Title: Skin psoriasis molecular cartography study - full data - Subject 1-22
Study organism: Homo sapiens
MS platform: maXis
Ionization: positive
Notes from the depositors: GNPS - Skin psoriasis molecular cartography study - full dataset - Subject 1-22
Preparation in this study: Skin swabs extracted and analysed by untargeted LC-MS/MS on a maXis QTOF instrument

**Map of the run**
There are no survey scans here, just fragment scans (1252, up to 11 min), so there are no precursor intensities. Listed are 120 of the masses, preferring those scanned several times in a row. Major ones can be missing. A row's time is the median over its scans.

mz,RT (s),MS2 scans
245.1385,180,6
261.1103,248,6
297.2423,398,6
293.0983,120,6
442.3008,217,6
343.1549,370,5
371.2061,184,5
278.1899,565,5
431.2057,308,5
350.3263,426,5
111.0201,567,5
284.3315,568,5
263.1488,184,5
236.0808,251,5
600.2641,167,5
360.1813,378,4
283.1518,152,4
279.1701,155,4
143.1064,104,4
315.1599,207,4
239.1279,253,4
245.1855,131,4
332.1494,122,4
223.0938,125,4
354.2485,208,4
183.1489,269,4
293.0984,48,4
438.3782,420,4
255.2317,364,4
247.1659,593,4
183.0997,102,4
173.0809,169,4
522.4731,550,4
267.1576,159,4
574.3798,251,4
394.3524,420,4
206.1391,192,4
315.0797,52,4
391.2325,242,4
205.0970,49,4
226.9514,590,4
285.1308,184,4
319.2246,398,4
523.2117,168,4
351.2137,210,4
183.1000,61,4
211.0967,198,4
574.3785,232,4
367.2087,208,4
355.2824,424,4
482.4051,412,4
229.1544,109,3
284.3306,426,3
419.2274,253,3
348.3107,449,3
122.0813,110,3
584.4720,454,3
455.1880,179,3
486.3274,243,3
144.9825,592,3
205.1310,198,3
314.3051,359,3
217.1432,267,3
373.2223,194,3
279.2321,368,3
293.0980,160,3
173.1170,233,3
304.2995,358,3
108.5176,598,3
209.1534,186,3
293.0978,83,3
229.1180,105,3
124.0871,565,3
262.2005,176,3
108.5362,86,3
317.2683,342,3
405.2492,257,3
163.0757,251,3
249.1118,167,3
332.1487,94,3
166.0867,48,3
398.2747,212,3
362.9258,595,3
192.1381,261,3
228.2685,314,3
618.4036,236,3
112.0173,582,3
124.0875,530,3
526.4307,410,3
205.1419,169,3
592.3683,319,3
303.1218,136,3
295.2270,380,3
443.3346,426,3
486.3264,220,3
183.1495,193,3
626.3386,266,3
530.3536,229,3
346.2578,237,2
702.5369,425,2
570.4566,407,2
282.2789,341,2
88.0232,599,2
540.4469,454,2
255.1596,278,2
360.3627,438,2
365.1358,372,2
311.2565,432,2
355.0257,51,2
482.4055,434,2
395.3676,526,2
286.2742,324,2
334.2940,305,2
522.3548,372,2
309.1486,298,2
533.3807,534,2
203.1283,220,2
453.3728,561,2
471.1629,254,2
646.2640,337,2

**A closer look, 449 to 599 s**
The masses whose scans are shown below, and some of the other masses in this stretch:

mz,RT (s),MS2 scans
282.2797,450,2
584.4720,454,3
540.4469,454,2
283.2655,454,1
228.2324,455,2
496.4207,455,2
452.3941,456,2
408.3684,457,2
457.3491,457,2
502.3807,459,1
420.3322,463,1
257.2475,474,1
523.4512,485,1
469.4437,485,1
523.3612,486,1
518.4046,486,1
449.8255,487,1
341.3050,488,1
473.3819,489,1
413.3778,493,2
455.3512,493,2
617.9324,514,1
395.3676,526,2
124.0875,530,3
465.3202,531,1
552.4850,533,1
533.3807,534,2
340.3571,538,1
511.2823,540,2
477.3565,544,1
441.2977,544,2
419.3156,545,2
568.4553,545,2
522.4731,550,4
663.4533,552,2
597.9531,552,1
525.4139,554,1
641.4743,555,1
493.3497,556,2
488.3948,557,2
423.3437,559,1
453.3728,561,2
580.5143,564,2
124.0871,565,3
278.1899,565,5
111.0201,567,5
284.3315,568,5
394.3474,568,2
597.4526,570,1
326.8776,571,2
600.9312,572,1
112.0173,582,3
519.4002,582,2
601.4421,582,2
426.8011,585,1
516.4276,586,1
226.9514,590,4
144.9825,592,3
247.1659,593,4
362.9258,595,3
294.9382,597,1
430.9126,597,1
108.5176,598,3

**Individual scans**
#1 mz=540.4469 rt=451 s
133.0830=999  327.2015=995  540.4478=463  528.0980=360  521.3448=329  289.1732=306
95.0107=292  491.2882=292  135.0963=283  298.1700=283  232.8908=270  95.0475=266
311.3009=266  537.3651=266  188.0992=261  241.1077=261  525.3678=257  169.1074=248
Ion formula probably C28H62NO8+. Much of the strong signal is not assigned to this ion.

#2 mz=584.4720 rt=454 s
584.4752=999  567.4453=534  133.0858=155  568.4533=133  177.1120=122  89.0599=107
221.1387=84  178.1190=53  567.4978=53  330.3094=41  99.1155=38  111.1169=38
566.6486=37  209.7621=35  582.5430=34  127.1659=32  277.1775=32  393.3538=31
Likely CCCCCCCCCCCCCCOCCOCCOCCOCCOCCOCCOCCOCCO or a close isomer (C30H62O9, [M+NH4]+). Estimated probability 0.70.
Peak formulas, by exact mass: 584.4752: C30H66NO9+ precursor; 567.4453: C30H63O9+ (NH3 lost); 277.1775: C17H25O3+; 221.1387: C10H21O5+; 177.1120: C8H17O4+; 133.0858: C6H13O3+; 111.1169: C8H15+; 99.1155: C7H15+; 89.0599: C4H9O2+

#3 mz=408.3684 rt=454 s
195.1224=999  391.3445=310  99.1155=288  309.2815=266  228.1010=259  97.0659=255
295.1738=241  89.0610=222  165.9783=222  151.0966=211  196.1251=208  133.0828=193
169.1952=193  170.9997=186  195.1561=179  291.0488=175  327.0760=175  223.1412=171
Ion formula probably C22H50NO5+.

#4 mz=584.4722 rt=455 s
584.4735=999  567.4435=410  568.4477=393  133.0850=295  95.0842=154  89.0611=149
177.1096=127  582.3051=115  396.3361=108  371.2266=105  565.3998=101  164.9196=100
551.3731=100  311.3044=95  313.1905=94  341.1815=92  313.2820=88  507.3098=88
Tentatively CCCCCCCCCCCCCCOCCOCCOCCOCCOCCOCCOCCOCCO or a related isomer (C30H62O9, [M+NH4]+).

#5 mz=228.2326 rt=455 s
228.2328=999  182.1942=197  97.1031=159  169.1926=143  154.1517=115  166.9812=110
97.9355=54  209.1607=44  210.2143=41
Ion formula probably C14H30NO+.

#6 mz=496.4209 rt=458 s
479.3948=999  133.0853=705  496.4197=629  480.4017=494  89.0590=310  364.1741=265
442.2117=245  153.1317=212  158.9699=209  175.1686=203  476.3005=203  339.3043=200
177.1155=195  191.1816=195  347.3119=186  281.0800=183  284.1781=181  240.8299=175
Ion formula probably C26H58NO7+.

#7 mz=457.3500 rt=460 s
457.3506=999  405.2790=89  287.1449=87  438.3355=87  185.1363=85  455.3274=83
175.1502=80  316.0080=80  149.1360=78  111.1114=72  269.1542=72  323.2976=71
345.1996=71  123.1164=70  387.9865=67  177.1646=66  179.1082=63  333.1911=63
Ion formula probably C24H50NaO6+. Another ion of the same compound would help confirm this.

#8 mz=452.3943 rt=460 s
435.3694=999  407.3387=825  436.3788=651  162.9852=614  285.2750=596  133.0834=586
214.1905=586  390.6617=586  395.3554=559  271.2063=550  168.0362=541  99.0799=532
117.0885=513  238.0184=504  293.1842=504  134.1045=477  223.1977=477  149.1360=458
The ion is C24H54NO6+. This scan alone may not settle the call. Much of the strong signal is not assigned to this ion.

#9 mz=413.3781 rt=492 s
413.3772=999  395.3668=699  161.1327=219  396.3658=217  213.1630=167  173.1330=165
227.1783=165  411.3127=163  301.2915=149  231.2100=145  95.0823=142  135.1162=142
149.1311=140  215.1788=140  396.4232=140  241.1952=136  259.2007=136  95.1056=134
The ion is C29H49O+.

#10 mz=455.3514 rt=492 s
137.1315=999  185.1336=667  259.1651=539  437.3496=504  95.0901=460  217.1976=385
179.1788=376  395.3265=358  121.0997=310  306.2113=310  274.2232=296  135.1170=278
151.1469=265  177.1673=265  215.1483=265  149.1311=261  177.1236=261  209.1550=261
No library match. No confident formula. Small ions: 135.1170 C10H15+.

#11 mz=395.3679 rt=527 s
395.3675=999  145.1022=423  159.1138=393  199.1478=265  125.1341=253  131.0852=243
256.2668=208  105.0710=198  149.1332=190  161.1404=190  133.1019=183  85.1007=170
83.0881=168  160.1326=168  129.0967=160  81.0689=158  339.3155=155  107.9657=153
Ion formula probably C29H47+. Much of the strong signal is not assigned to this ion.

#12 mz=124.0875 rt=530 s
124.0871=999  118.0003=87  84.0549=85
Ion formula probably C6H10N3+. Possibly formed in the source.

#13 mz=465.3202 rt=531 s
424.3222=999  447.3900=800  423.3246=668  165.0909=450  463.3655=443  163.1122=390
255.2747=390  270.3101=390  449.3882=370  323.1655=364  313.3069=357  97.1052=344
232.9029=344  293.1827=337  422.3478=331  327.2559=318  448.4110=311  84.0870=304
Ion formula probably C27H45O6+. Much of the strong signal is not assigned to this ion.

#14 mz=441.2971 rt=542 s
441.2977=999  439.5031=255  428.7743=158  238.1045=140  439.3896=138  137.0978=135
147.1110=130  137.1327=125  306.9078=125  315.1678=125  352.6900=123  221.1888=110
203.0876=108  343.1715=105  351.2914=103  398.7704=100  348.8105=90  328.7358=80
Ion formula probably C26H42NaO4+. Another ion of the same compound would help confirm this. Much of the strong signal is not assigned to this ion.

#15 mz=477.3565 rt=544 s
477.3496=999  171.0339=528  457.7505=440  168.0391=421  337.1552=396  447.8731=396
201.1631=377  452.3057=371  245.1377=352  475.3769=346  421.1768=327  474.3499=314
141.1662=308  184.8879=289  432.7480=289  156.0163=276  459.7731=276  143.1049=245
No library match. No confident formula. Small ions: 168.0391 C6H6N3O3+.

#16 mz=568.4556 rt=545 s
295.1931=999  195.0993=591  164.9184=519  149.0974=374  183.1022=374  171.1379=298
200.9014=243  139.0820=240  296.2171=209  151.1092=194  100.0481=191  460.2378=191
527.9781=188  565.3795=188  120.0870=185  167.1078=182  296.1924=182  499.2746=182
Ion formula probably C33H62NO6+. Much of the strong signal is not assigned to this ion.

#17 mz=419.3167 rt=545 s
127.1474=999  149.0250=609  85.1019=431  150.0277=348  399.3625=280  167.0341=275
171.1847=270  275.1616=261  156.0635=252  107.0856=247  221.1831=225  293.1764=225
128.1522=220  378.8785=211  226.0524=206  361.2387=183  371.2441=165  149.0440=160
Likely formula C26H42O4 ([M+H]+, ion C26H43O4+). Much of the strong signal is not assigned to this ion.

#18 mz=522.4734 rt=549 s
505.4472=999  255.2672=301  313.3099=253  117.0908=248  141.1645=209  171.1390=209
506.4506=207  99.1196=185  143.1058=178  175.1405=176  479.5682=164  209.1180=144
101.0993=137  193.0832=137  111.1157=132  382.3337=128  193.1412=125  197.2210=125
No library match. No confident formula. Neutral losses: NH3 to 505.4472. Small ions: 171.1390 C10H19O2+, 141.1645 C10H21+, 111.1157 C8H15+.

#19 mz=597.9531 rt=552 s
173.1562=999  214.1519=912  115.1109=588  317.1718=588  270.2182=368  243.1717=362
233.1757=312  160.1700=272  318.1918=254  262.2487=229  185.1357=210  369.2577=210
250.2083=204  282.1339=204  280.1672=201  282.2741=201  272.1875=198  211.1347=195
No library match. No confident formula. Small ions: 160.1700 C9H22NO+.

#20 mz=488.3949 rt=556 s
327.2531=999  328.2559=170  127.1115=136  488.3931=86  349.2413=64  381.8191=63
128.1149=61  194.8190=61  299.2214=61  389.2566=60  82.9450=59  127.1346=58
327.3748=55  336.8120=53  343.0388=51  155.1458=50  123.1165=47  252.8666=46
Ion formula probably C27H54NO6+.
Peak formulas, by exact mass: 488.3931: C27H54NO6+ precursor; 327.2531: C19H35O4+; 299.2214: C17H31O4+; 127.1115: C8H15O+; 123.1165: C9H15+

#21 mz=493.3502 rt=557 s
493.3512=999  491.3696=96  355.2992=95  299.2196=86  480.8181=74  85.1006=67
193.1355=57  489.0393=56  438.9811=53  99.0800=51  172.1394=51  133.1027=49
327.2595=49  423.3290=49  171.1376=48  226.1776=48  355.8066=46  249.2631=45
Ion formula probably C27H50NaO6+.

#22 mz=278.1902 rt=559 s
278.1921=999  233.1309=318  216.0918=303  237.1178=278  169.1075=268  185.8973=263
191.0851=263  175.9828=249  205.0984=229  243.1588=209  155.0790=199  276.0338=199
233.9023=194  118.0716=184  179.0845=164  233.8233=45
Ion formula probably C20H24N+.

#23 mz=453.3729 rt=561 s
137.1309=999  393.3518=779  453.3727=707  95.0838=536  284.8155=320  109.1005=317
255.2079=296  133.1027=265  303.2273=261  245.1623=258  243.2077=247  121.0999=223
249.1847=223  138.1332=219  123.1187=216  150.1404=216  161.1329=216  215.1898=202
The ion is C31H49O2+. This scan alone may not settle the call. Much of the strong signal is not assigned to this ion.

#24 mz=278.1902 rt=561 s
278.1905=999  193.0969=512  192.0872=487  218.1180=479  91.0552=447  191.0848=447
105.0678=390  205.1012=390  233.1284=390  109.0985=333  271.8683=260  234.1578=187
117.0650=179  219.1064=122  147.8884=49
The ion is C20H24N+.

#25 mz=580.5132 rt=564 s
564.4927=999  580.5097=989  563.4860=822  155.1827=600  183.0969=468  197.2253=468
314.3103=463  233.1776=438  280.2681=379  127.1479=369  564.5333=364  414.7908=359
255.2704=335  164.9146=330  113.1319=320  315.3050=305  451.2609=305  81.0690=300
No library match. No confident formula. Neutral losses: NH3 to 563.4860. Small ions: 127.1479 C9H19+, 113.1319 C8H17+.

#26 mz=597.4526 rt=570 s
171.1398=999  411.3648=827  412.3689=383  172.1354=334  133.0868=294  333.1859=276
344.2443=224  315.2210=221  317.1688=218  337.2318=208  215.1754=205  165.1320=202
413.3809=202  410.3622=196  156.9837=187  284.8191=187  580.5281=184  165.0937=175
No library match. No confident formula.

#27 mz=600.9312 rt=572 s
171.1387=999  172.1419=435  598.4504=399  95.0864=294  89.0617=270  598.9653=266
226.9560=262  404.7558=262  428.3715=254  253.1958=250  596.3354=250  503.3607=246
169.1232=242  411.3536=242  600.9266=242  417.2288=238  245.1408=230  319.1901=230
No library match. No confident formula. Small ions: 171.1387 C10H19O2+, 169.1232 C10H17O2+, 95.0864 C7H11+.

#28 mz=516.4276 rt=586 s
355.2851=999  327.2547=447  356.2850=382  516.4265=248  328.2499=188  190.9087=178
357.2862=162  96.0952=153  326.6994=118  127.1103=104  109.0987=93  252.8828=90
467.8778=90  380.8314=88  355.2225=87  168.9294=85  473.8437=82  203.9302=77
Ion formula probably C29H58NO6+. Estimated probability 0.90.
Peak formulas, by exact mass: 516.4265: C29H58NO6+ precursor; 355.2851: C21H39O4+; 328.2499: C18H34NO4+; 327.2547: C19H35O4+

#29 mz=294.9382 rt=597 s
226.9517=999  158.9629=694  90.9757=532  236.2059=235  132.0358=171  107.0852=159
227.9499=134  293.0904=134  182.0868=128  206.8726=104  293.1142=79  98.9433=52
Likely salt cluster ion. Estimated probability 0.80.

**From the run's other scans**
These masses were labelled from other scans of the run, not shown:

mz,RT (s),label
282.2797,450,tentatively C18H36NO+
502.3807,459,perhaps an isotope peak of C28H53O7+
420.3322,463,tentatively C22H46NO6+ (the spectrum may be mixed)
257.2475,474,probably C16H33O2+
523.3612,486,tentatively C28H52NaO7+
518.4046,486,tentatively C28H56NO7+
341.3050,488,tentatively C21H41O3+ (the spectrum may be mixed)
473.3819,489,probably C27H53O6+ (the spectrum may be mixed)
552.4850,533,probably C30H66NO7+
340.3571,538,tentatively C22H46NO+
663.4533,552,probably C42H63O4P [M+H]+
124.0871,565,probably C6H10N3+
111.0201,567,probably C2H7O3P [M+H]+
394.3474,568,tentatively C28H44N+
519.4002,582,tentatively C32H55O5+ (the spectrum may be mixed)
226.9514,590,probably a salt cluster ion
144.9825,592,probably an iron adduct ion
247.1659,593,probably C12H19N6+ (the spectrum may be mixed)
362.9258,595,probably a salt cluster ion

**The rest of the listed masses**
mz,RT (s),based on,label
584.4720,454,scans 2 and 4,"likely CCCCCCCCCCCCCCOCCOCCOCCOCCOCCOCCOCCOCCO or an isomer, C30H62O9 [M+NH4]+, usually a lab contaminant"
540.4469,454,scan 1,"tentatively C28H62NO8+ (the spectrum may be mixed), in a PEG-type series, so probably a contaminant"
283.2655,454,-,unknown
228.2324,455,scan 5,tentatively C14H30NO+
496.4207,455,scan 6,"tentatively C26H58NO7+, in a PEG-type series, so probably a contaminant"
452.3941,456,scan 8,"probably C24H54NO6+ (the spectrum may be mixed), in a PEG-type series, so probably a contaminant"
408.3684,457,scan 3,"tentatively C22H50NO5+, in a PEG-type series, so probably a contaminant"
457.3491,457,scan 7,tentatively C24H50NaO6+
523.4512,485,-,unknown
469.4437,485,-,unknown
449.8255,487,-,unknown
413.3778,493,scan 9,probably C29H49O+
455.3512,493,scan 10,unknown
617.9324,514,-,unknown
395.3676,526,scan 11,tentatively C29H47+ (the spectrum may be mixed)
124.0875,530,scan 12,tentatively C6H10N3+
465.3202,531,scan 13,tentatively C27H45O6+ (the spectrum may be mixed)
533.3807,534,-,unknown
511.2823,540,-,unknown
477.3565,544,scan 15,unknown
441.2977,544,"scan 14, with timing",probably [M+Na]+ of the molecule that gives 419.3156 (C26H42O4)
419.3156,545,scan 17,probably C26H42O4 [M+H]+ (the spectrum may be mixed)
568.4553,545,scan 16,tentatively C33H62NO6+ (the spectrum may be mixed)
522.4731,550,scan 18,unknown
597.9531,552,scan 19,unknown
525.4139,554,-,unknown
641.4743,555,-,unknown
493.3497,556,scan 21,tentatively C27H50NaO6+
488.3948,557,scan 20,tentatively C27H54NO6+
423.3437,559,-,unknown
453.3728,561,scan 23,probably C31H49O2+ (the spectrum may be mixed)
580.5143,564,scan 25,unknown
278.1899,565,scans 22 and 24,tentatively C20H24N+
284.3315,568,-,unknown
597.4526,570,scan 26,unknown
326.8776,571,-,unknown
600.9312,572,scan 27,unknown
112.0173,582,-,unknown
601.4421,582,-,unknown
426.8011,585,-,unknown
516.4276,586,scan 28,tentatively C29H58NO6+
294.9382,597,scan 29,probably a salt cluster ion
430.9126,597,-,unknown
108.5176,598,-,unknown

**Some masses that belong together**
- At 545 s, 2 masses probably come from one molecule, C26H42O4: 419.3156 [M+H]+ and 441.2977 [M+Na]+.